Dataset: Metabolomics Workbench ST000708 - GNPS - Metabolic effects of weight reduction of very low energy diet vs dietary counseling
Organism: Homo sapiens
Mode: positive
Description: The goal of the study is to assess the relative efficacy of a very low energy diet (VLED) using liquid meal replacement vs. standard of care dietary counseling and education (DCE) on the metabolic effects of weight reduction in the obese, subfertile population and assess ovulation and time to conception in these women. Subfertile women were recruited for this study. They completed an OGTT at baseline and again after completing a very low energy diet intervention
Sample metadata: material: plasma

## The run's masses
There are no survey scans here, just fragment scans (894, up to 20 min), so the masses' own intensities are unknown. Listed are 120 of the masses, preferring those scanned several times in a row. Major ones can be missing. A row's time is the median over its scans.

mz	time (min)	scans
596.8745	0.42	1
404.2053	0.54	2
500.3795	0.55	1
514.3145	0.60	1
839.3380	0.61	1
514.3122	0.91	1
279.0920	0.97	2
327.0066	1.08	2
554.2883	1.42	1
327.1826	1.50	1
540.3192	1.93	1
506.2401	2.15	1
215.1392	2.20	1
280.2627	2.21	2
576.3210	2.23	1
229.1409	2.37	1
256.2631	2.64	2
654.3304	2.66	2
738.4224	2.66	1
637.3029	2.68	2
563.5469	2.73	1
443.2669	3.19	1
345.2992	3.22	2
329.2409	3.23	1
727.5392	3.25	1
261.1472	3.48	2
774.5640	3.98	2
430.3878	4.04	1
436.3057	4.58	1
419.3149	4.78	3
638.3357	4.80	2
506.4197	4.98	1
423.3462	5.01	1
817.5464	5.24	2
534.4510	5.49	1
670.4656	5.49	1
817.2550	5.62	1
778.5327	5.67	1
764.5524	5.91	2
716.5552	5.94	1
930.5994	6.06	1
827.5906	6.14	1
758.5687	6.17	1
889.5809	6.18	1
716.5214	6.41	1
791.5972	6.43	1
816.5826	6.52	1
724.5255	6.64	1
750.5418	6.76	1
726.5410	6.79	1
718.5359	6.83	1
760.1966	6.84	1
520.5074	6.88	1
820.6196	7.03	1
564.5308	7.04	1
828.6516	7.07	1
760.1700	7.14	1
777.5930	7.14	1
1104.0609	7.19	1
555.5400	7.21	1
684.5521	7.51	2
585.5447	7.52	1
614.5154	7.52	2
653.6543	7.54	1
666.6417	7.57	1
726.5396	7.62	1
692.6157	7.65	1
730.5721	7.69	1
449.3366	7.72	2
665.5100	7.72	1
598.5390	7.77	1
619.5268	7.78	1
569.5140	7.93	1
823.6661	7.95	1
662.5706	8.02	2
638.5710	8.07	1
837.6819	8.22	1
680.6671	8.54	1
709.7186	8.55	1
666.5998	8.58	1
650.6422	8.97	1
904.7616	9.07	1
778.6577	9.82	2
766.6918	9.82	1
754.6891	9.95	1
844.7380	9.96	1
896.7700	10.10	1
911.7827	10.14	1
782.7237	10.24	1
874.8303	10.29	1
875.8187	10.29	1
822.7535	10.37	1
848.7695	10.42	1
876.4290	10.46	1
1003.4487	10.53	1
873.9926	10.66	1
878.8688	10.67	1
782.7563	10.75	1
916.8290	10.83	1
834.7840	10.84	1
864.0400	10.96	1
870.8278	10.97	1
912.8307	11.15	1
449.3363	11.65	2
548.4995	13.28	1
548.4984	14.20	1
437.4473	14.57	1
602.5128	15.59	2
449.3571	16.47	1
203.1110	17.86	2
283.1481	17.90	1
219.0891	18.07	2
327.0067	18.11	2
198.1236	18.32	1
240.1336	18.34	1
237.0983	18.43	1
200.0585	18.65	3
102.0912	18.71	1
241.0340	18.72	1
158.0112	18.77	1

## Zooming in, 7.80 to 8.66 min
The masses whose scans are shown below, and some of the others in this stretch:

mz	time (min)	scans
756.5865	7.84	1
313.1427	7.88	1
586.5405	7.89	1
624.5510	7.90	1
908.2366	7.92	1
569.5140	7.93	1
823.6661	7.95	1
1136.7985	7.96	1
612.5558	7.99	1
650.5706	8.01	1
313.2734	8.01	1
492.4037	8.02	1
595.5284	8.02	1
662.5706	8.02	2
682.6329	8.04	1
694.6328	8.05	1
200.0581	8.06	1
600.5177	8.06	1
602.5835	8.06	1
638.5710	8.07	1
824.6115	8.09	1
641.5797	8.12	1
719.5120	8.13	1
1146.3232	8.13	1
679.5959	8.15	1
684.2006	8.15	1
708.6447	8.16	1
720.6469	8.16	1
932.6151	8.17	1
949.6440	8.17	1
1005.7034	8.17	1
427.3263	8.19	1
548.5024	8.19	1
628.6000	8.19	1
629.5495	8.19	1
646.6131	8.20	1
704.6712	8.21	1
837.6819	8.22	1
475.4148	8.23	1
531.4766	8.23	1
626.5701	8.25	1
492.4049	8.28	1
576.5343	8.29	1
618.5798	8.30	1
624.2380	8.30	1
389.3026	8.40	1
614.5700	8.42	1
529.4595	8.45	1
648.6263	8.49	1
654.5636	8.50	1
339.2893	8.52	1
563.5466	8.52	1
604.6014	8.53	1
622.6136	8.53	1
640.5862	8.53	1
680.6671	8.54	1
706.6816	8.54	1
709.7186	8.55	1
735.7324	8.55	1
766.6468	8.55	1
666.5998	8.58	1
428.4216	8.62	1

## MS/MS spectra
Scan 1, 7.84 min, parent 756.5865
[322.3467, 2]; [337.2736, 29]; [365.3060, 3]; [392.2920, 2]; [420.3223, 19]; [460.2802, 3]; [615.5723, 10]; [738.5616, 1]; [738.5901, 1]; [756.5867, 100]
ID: Ion C43H83NO7P+, likely [M+H]+ of C43H82NO7P; structure open. Class: Glycerophospholipids.
Peaks:
  322.3467: C22H44N+
  337.2736: C21H37O3+
  365.3060: C23H41O3+
  420.3223: C22H47NO4P+
  460.2802: C23H43NO6P+
  615.5723: C41H75O3+
  756.5867: C43H83NO7P+ (precursor)

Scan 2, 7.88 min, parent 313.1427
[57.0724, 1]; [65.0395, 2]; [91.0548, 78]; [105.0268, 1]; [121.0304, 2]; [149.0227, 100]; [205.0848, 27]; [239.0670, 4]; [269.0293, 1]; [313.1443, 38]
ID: [M+H]+ of C19H20O4; probably Benzyl butyl phthalate, CCCCOC(=O)c1ccccc1C(=O)OCc1ccccc1 or a near isomer. Class: Benzene and substituted derivatives.
Candidates for C19H20O4 [M+H]+, with the chance of each:
  Benzyl butyl phthalate, CCCCOC(=O)c1ccccc1C(=O)OCc1ccccc1: 0.45
  something else: 0.55
Peaks:
  91.0548: C7H7+
  149.0227: C8H5O3+
  205.0848: C12H13O3+
  313.1443: C19H21O4+ (precursor)

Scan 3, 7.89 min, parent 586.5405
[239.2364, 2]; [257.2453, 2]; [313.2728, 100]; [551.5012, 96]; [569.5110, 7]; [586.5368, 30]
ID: The fragments point to diacylglycerol: DG 16:0_16:0, C35H68O5, [M+NH4]+. The spectrum gives chain length, not branching or attachment site.
Peaks:
  313.2728: C19H37O3+
  551.5012: C35H67O4+ loss of H2O + NH3
  569.5110: C35H69O5+ loss of NH3
  586.5368: C35H72NO5+ (precursor)

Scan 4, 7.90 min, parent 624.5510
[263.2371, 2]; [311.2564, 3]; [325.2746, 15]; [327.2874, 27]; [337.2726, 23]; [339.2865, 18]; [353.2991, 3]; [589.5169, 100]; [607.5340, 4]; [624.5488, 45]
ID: Ion C38H74NO5+, likely [M+NH4]+ of C38H70O5; structure open. Class: Glycerolipids.
Peaks:
  325.2746: C20H37O3+
  327.2874: C20H39O3+
  337.2726: C21H37O3+
  339.2865: C21H39O3+
  589.5169: C38H69O4+ loss of H2O + NH3
  624.5488: C38H74NO5+ (precursor)

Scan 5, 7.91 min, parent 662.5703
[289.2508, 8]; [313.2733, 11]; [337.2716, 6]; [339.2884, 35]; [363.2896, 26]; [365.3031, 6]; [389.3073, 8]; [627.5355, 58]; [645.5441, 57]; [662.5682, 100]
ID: Level 3: DG 18:1_20:3 | C41H72O5 | [M+NH4]+.
Peaks:
  289.2508: C20H33O+
  313.2733: C19H37O3+
  337.2716: C21H37O3+
  339.2884: C21H39O3+
  363.2896: C23H39O3+
  365.3031: C23H41O3+
  627.5355: C41H71O4+ loss of H2O + NH3
  645.5441: C41H73O5+ loss of NH3
  662.5682: C41H76NO5+ (precursor)

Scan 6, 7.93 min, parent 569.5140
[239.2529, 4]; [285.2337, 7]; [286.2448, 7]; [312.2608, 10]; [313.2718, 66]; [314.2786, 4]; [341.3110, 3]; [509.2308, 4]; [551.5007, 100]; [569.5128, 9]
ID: Comes out with scan 3, and together they fit one molecule, C35H68O5, as [M+NH4]+ there and [M+H]+ here. The ion is then C35H69O5+.
Peaks:
  313.2718: C19H37O3+
  551.5007: C35H67O4+ loss of H2O
  569.5128: C35H69O5+ (precursor)

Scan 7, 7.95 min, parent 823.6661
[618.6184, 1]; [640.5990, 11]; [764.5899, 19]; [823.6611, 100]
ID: [M+Na]+ of SM 41:1;O2, C46H93N2O6P.
Peaks:
  764.5899: C43H84NNaO6P+ loss of C3H9N
  823.6611: C46H93N2NaO6P+ (precursor)

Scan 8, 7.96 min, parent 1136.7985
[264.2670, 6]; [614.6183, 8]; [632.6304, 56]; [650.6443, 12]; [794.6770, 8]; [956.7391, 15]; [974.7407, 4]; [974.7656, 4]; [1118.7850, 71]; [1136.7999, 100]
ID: Ion C60H114NO18+, likely [M+H]+ of C60H113NO18; structure open. Class: Sphingolipids.
Candidates for C60H113NO18 [M+H]+, with the chance of each:
  CCCCCCCCCCCCCC=CC(O)C(COC1OC(COC2OC(CO)C(OC3OC(CO)C(O)C(O)C3O)C(O)C2O)C(O)C(O)C1O)NC(=O)CCCCCCCCCCCCCCCCCCCCCCC: 0.23
  CCCCCCCCCCCCCC=CC(O)C(COC1OC(CO)C(O)C(OC2OC(CO)C(O)C(O)C2O)C1OC1OC(CO)C(O)C(O)C1O)NC(=O)CCCCCCCCCCCCCCCCCCCCCCC: 0.12
  CCCCCCCCCCCCCC=CC(O)C(COC1OC(CO)C(OC2OC(CO)C(OC3OC(CO)C(O)C(O)C3O)C(O)C2O)C(O)C1O)NC(=O)CCCCCCCCCCCCCCCCCCCCCCC: 0.12
  iGb3Cer d18:1/24:0, CCCCCCCCCCCCCC=CC(O)C(COC1OC(CO)C(OC2OC(CO)C(O)C(OC3OC(CO)C(O)C(O)C3O)C2O)C(O)C1O)NC(=O)CCCCCCCCCCCCCCCCCCCCCCC: 0.05
  something else: 0.48
Peaks:
  264.2670: C18H34N+
  632.6304: C42H82NO2+
  650.6443: C42H84NO3+
  956.7391: C54H102NO12+
  974.7656: C58H104NO10+
  1118.7850: C60H112NO17+ loss of H2O
  1136.7999: C60H114NO18+ (precursor)

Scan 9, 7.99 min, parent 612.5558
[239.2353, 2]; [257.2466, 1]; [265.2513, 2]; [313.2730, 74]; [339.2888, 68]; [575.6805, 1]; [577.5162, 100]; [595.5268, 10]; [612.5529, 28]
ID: DG 16:0_18:1, C37H70O5, [M+NH4]+; diacylglycerol by its class-specific fragments.
Peaks:
  313.2730: C19H37O3+
  339.2888: C21H39O3+
  577.5162: C37H69O4+ loss of H2O + NH3
  595.5268: C37H71O5+ loss of NH3
  612.5529: C37H74NO5+ (precursor)

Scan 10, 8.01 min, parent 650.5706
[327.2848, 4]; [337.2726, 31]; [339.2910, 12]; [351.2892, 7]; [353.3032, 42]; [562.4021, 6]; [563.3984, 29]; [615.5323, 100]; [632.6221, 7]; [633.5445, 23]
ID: [M+NH4]+ of DG 18:2_19:1, C40H72O5 (rule-based lipid annotation). Double-bond positions are not determined.
Peaks:
  337.2726: C21H37O3+
  351.2892: C22H39O3+
  353.3032: C22H41O3+
  615.5323: C40H71O4+ loss of H2O + NH3
  633.5445: C40H73O5+ loss of NH3

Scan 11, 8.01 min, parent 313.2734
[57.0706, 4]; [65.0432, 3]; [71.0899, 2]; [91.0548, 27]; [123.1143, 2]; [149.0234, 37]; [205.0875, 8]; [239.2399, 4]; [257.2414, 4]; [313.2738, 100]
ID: Small ions: 91.0548 C7H7+, 57.0706 C4H9+. Often a marker: 91.0548 (benzyl or tropylium); isomers are possible.

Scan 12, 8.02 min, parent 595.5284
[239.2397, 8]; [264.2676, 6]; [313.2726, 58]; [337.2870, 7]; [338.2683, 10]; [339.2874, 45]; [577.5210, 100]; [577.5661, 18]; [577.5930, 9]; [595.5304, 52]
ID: Elutes with scan 9, and the two masses fit one molecule, C37H70O5, as [M+NH4]+ there and [M+H]+ here. That would make the ion C37H71O5+.
Peaks:
  313.2726: C19H37O3+
  339.2874: C21H39O3+
  577.5210: C37H69O4+ loss of H2O
  595.5304: C37H71O5+ (precursor)

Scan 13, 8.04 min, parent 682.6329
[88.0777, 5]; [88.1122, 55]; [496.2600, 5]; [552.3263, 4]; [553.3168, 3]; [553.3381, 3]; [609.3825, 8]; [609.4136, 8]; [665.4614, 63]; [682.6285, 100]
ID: The ion is C42H84NO5+.

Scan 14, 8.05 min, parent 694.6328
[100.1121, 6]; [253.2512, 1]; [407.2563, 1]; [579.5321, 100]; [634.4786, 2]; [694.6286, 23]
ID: Tentative composition C43H84NO5+.
Peaks:
  100.1121: C6H14N+
  579.5321: C37H71O4+
  694.6286: C43H84NO5+ (precursor)

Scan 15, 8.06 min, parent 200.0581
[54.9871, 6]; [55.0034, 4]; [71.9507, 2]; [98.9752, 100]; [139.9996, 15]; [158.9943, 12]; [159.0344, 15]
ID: Probably not a sample metabolite as such: calcium adduct ion, CaC7H14NO3+.

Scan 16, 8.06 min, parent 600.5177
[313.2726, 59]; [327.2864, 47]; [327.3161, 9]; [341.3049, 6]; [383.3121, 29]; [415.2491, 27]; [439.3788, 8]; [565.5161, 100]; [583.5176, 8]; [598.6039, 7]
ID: [M+NH4]+ of TG 32:0, C35H66O6 (rule-based lipid annotation).
Peaks:
  313.2726: C19H37O3+
  327.2864: C20H39O3+
  341.3049: C21H41O3+
  383.3121: C23H43O4+
  439.3788: C27H51O4+

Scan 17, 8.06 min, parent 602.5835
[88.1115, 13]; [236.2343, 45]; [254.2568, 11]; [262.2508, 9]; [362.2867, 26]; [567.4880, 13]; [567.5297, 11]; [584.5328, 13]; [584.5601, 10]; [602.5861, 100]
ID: The ion is C40H76NO2+. This scan alone may not settle the call.

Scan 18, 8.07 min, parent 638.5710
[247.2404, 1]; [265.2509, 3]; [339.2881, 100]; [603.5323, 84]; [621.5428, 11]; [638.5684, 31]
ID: Fragments are those of a diacylglycerol. Mass fits DG 18:1_18:1, C39H72O5, as [M+NH4]+.
Peaks:
  339.2881: C21H39O3+
  603.5323: C39H71O4+ loss of H2O + NH3
  621.5428: C39H73O5+ loss of NH3
  638.5684: C39H76NO5+ (precursor)

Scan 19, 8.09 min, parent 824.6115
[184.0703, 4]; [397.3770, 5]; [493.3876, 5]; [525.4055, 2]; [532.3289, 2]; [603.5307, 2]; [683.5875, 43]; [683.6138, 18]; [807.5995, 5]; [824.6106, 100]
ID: Tentative composition C47H87NO8P+.
Peaks:
  493.3876: C30H53O5+
  525.4055: C31H58O4P+
  603.5307: C39H71O4+
  824.6106: C47H87NO8P+ (precursor)

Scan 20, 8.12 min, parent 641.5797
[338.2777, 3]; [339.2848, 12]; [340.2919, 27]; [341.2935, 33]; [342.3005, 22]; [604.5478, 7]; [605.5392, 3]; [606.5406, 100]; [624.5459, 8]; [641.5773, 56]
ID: Tentative composition C41H78NaO3+. This ion alone may not settle the call.

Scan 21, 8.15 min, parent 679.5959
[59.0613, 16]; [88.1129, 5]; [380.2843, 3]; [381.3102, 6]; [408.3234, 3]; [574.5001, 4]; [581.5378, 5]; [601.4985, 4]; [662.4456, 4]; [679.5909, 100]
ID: The ion is C41H79N2O5+. This ion alone may not settle the call.
Peaks:
  59.0613: C2H7N2+
  88.1129: C5H14N+
  381.3102: C22H41N2O3+
  408.3234: C25H44O4+•
  581.5378: C39H69N2O+
  679.5909: C41H79N2O5+ (precursor)

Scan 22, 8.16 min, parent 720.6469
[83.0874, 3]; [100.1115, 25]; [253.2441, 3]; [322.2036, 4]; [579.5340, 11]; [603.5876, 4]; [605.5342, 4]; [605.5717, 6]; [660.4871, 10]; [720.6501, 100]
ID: [M+H]+ of C45H85NO5; a weak lead is CCCCCCCCC=CCCCCCCCC(=O)OCC(COCCN(CC)CC)OC(=O)CCCCCCCC=CCCCCCCCC or something close to it. Class: Glycerolipids.
Peaks:
  100.1115: C6H14N+
  579.5340: C37H71O4+
  603.5876: C44H75+
  605.5342: C38H71NO4+•
  720.6501: C45H86NO5+ (precursor)

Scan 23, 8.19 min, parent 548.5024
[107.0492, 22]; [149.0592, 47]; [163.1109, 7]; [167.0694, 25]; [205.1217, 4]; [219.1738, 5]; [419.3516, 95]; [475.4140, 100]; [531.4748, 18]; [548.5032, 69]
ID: [M+NH4]+ of C35H62O3; probably Irganox 1076, CCCCCCCCCCCCCCCCCCOC(=O)CCc1cc(C(C)(C)C)c(O)c(C(C)(C)C)c1 or a near isomer. Class: Fatty Acyls.
Candidates for C35H62O3 [M+NH4]+, with the chance of each:
  Irganox 1076, CCCCCCCCCCCCCCCCCCOC(=O)CCc1cc(C(C)(C)C)c(O)c(C(C)(C)C)c1: 0.39
  octadecyl 3-(2,3-ditert-butyl-4-hydroxyphenyl)propanoate, CCCCCCCCCCCCCCCCCCOC(=O)CCc1ccc(O)c(C(C)(C)C)c1C(C)(C)C: 0.03
  something else: 0.58
Peaks:
  107.0492: C7H7O+
  149.0592: C9H9O2+
  163.1109: C11H15O+
  167.0694: C9H11O3+
  205.1217: C13H17O2+
  219.1738: C15H23O+
  419.3516: C27H47O3+
  475.4140: C31H55O3+ loss of C4H11N
  531.4748: C35H63O3+ loss of NH3
  548.5032: C35H66NO3+ (precursor)

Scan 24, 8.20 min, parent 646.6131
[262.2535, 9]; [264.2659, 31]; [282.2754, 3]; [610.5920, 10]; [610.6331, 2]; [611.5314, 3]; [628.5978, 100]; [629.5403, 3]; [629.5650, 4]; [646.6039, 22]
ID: [M+H]+ of Cer 18:1;O2/24:2, C42H79NO3 (rule-based lipid annotation).
Peaks:
  262.2535: C18H32N+
  264.2659: C18H34N+
  610.5920: C42H76NO+ loss of 2 H2O
  628.5978: C42H78NO2+ loss of H2O
  646.6039: C42H80NO3+ (precursor)

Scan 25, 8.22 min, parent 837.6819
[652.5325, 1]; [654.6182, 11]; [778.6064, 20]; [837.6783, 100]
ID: Probably SM 42:1;O2, C47H95N2O6P, as [M+Na]+.
Peaks:
  778.6064: C44H86NNaO6P+ loss of C3H9N
  837.6783: C47H95N2NaO6P+ (precursor)

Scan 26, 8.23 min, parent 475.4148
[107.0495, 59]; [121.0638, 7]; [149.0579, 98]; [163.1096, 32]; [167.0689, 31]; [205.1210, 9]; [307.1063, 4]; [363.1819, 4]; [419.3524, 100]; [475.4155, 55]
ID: [M+H]+ of C31H54O3; a weak lead is octadecyl 3-(3-tert-butyl-4-hydroxyphenyl)propanoate, CCCCCCCCCCCCCCCCCCOC(=O)CCc1ccc(O)c(C(C)(C)C)c1 or something close to it. Class: Fatty Acyls.
Peaks:
  107.0495: C7H7O+
  121.0638: C8H9O+
  167.0689: C9H11O3+
  205.1210: C13H17O2+
  419.3524: C27H47O3+ loss of C4H8
  475.4155: C31H55O3+ (precursor)

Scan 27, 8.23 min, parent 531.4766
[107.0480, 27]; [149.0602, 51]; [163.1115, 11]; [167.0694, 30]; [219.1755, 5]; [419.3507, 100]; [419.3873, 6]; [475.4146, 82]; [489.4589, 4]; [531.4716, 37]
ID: Comes out with scan 23, and the two masses fit one molecule, C35H62O3, as [M+NH4]+ there and [M+H]+ here. [M+H]+ of C35H62O3; probably Irganox 1076, CCCCCCCCCCCCCCCCCCOC(=O)CCc1cc(C(C)(C)C)c(O)c(C(C)(C)C)c1 or a near isomer. Class: Fatty Acyls.
Peaks:
  107.0480: C7H7O+
  149.0602: C9H9O2+
  163.1115: C11H15O+
  167.0694: C9H11O3+
  419.3507: C27H47O3+
  419.3873: C28H51O2+
  475.4146: C31H55O3+ loss of C4H8
  531.4716: C35H63O3+ (precursor)

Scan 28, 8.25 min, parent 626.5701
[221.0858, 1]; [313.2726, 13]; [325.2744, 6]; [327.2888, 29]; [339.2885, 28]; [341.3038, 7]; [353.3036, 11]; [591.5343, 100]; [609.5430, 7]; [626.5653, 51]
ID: Level 3: DG 35:1 | C38H72O5 | [M+NH4]+. Only the total of carbons and double bonds is known.
Peaks:
  313.2726: C19H37O3+
  325.2744: C20H37O3+
  327.2888: C20H39O3+
  339.2885: C21H39O3+
  341.3038: C21H41O3+
  353.3036: C22H41O3+
  591.5343: C38H71O4+ loss of H2O + NH3
  609.5430: C38H73O5+ loss of NH3
  626.5653: C38H76NO5+ (precursor)

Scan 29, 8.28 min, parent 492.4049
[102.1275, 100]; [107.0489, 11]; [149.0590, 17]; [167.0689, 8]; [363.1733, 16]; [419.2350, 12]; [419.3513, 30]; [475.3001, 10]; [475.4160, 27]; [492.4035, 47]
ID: Small ions: 102.1275 C6H16N+. Tentative formulas, best first: C30H54NO4+, score 0.48.

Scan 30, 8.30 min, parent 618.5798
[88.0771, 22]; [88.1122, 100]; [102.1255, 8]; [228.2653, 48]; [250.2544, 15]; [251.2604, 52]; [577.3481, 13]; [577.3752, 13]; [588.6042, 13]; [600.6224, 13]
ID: A weak lead: Cer 38:0;O2, C38H77NO3, [M+Na]+. This ion alone may not settle the call.
Peaks:
  88.1122: C5H14N+

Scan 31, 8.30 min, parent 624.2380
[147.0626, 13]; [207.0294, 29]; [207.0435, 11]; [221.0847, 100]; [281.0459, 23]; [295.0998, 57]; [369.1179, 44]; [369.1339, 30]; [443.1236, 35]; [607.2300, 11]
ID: Likely siloxane background ion.

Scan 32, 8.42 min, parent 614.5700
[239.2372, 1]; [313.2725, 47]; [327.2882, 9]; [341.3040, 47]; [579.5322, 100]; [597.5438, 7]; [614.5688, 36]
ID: diacylglycerol; DG 16:0_18:0; C37H72O5; [M+NH4]+. The spectrum gives chain length, not branching or attachment site.
Peaks:
  313.2725: C19H37O3+
  327.2882: C20H39O3+
  341.3040: C21H41O3+
  579.5322: C37H71O4+ loss of H2O + NH3
  597.5438: C37H73O5+ loss of NH3
  614.5688: C37H76NO5+ (precursor)

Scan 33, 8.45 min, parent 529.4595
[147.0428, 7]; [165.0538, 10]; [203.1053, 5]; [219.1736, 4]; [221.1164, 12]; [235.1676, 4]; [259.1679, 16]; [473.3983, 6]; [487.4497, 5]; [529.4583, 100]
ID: [M+H]+ of C35H60O3; a weak lead is CCCCCCCCCCCCCCCCCCOC(=O)C=Cc1cc(C(C)(C)C)c(O)c(C(C)(C)C)c1 or something close to it. This scan alone may not settle the call.
Peaks:
  147.0428: C9H7O2+
  165.0538: C9H9O3+
  203.1053: C13H15O2+
  219.1736: C15H23O+
  221.1164: C13H17O3+
  235.1676: C15H23O2+
  259.1679: C17H23O2+
  473.3983: C31H53O3+ loss of C4H8
  487.4497: C33H59O2+ loss of C2H2O
  529.4583: C35H61O3+ (precursor)

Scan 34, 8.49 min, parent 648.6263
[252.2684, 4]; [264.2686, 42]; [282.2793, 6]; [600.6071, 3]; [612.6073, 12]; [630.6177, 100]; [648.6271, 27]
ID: Level 3: Cer 18:1;O2/24:1 | C42H81NO3 | [M+H]+.
Peaks:
  264.2686: C18H34N+
  282.2793: C18H36NO+
  612.6073: C42H78NO+ loss of 2 H2O
  630.6177: C42H80NO2+ loss of H2O
  648.6271: C42H82NO3+ (precursor)

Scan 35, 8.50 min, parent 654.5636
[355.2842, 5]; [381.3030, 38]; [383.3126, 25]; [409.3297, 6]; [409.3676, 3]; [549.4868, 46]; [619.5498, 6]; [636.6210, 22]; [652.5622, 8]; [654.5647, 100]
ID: Ion C39H76NO6+, likely [M+NH4]+ of C39H72O6; structure open. Class: Glycerolipids.
Peaks:
  355.2842: C21H39O4+
  383.3126: C23H43O4+
  409.3297: C25H45O4+
  409.3676: C26H49O3+
  549.4868: C35H65O4+
  619.5498: C39H73NO4+•

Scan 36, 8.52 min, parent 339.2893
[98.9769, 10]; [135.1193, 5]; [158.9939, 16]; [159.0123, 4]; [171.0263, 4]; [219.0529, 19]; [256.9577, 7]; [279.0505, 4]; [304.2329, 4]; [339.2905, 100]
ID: Tentative composition C21H39O3+. May be an in-source fragment.

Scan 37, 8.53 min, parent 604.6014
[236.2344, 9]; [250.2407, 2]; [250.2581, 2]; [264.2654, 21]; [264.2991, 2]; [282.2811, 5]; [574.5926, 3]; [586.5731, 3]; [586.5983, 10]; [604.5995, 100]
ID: The ion is C40H78NO2+. This scan alone may not settle the call.

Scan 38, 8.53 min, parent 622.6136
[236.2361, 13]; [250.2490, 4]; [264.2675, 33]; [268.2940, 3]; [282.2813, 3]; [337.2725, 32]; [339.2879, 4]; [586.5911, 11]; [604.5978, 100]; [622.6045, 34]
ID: [M+H]+ of Cer 40:1;O2, C40H79NO3 (rule-based lipid annotation).
Peaks:
  236.2361: C16H30N+
  264.2675: C18H34N+
  337.2725: C21H37O3+
  586.5911: C40H76NO+ loss of 2 H2O
  604.5978: C40H78NO2+ loss of H2O
  622.6045: C40H80NO3+ (precursor)

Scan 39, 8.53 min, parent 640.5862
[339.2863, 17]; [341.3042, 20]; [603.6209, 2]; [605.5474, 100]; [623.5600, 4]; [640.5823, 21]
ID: Ion C39H78NO5+, likely [M+NH4]+ of C39H74O5; structure open. Class: Glycerolipids.
Peaks:
  339.2863: C21H39O3+
  341.3042: C21H41O3+
  605.5474: C39H73O4+ loss of H2O + NH3
  640.5823: C39H78NO5+ (precursor)

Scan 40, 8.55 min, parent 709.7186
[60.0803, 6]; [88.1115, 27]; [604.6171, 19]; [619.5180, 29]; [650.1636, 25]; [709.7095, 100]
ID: Small ions: 88.1115 C5H14N+, 60.0803 C3H10N+.

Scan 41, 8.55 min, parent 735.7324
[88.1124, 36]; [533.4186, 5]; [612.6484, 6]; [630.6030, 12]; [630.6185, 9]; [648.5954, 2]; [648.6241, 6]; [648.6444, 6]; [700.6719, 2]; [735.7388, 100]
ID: Small ions: 88.1124 C5H14N+. Tentative formulas, best first: C47H95N2O3+, score 0.20.

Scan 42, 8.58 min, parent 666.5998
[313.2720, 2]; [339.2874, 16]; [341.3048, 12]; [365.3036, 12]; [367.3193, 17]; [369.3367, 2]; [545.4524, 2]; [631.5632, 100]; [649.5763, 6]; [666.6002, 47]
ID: Ion C41H80NO5+, likely [M+NH4]+ of C41H76O5; structure open. Class: Glycerolipids.
Peaks:
  339.2874: C21H39O3+
  341.3048: C21H41O3+
  365.3036: C23H41O3+
  367.3193: C23H43O3+
  631.5632: C41H75O4+ loss of H2O + NH3
  649.5763: C41H77O5+ loss of NH3
  666.6002: C41H80NO5+ (precursor)

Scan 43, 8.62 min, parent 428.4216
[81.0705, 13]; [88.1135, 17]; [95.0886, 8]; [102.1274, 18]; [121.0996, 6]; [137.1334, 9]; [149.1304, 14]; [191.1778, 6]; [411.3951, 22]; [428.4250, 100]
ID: Tentative composition C30H54N+. This scan alone may not settle the call.

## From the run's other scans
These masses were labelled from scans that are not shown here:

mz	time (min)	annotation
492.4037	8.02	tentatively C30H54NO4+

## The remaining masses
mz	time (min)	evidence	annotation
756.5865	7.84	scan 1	probably C43H82NO7P [M+H]+
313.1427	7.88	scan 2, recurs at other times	likely Benzyl butyl phthalate or an isomer, C19H20O4 [M+H]+, usually a lab contaminant (perhaps background, or a peak's tail)
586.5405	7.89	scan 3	DG 16:0_16:0, C35H68O5 [M+NH4]+
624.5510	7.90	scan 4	probably C38H70O5 [M+NH4]+
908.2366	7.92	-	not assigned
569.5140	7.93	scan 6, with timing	probably [M+H]+ of the molecule that gives 586.5405 (DG 16:0_16:0)
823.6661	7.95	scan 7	SM 41:1;O2, C46H93N2O6P [M+Na]+
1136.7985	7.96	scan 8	probably C60H113NO18 [M+H]+
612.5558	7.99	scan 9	DG 16:0_18:1, C37H70O5 [M+NH4]+
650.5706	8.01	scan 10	DG 18:2_19:1, C40H72O5 [M+NH4]+
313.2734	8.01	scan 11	not assigned
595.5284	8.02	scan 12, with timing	probably [M+H]+ of the molecule that gives 612.5558 (DG 16:0_18:1)
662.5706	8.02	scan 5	DG 18:1_20:3, C41H72O5 [M+NH4]+
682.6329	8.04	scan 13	probably C42H84NO5+
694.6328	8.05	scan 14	tentatively C43H84NO5+
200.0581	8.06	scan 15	probably a calcium adduct ion
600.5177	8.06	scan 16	TG 32:0, C35H66O6 [M+NH4]+
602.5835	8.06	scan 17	probably C40H76NO2+
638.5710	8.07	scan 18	DG 18:1_18:1, C39H72O5 [M+NH4]+
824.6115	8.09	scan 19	tentatively C47H87NO8P+
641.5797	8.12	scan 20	tentatively C41H78NaO3+
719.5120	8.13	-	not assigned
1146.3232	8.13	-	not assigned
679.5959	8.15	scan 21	probably C41H79N2O5+
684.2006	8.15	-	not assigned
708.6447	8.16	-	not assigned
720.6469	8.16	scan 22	tentatively CCCCCCCCC=CCCCCCCCC(=O)OCC(COCCN(CC)CC)OC(=O)CCCCCCCC=CCCCCCCCC or an isomer, C45H85NO5 [M+H]+
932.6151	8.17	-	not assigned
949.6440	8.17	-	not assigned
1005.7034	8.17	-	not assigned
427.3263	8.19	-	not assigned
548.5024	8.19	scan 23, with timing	probably [M+NH4]+ of the molecule that gives 531.4766 (likely Irganox 1076 or an isomer), usually a lab contaminant
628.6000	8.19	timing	probably [M+H-H2O]+ of the molecule that gives 646.6131 (Cer 18:1;O2/24:2)
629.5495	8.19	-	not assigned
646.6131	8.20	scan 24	Cer 18:1;O2/24:2, C42H79NO3 [M+H]+
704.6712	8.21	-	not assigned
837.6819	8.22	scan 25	likely SM 42:1;O2, C47H95N2O6P [M+Na]+
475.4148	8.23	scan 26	tentatively octadecyl 3-(3-tert-butyl-4-hydroxyphenyl)propanoate or an isomer, C31H54O3 [M+H]+, usually a lab contaminant
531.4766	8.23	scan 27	likely Irganox 1076 or an isomer, C35H62O3 [M+H]+, usually a lab contaminant
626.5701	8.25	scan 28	DG 35:1, C38H72O5 [M+NH4]+
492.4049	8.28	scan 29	not assigned
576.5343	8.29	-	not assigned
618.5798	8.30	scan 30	tentatively Cer 38:0;O2, C38H77NO3 [M+Na]+
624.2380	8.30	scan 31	probably a siloxane background ion
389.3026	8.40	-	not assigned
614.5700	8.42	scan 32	DG 16:0_18:0, C37H72O5 [M+NH4]+
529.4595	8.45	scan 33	tentatively CCCCCCCCCCCCCCCCCCOC(=O)C=Cc1cc(C(C)(C)C)c(O)c(C(C)(C)C)c1 or an isomer, C35H60O3 [M+H]+, usually a lab contaminant
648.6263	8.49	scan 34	Cer 18:1;O2/24:1, C42H81NO3 [M+H]+
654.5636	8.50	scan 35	probably C39H72O6 [M+NH4]+
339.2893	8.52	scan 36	tentatively C21H39O3+
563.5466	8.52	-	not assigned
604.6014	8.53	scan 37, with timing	probably [M+H-H2O]+ of the molecule that gives 622.6136 (Cer 40:1;O2)
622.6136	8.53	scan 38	Cer 40:1;O2, C40H79NO3 [M+H]+
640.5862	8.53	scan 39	probably C39H74O5 [M+NH4]+
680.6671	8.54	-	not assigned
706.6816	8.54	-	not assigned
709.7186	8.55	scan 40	not assigned
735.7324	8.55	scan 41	not assigned
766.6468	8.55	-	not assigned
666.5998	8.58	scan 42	probably C41H76O5 [M+NH4]+
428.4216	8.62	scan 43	tentatively C30H54N+

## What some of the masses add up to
- At 7.89 min, 2 masses probably come from one molecule, DG 16:0_16:0 (C35H68O5): 586.5405 [M+NH4]+ and 569.5140 [M+H]+.
- At 7.99 min, 2 masses probably come from one molecule, DG 16:0_18:1 (C37H70O5): 612.5558 [M+NH4]+ and 595.5284 [M+H]+.
- At 8.20 min, 2 masses probably come from one molecule, Cer 18:1;O2/24:2 (C42H79NO3): 646.6131 [M+H]+ and 628.6000 [M+H-H2O]+.
- At 8.23 min, 2 masses probably come from one molecule, likely Irganox 1076 or an isomer (C35H62O3), usually a lab contaminant: 531.4766 [M+H]+ and 548.5024 [M+NH4]+.
- At 8.53 min, 2 masses probably come from one molecule, Cer 40:1;O2 (C40H79NO3): 622.6136 [M+H]+ and 604.6014 [M+H-H2O]+.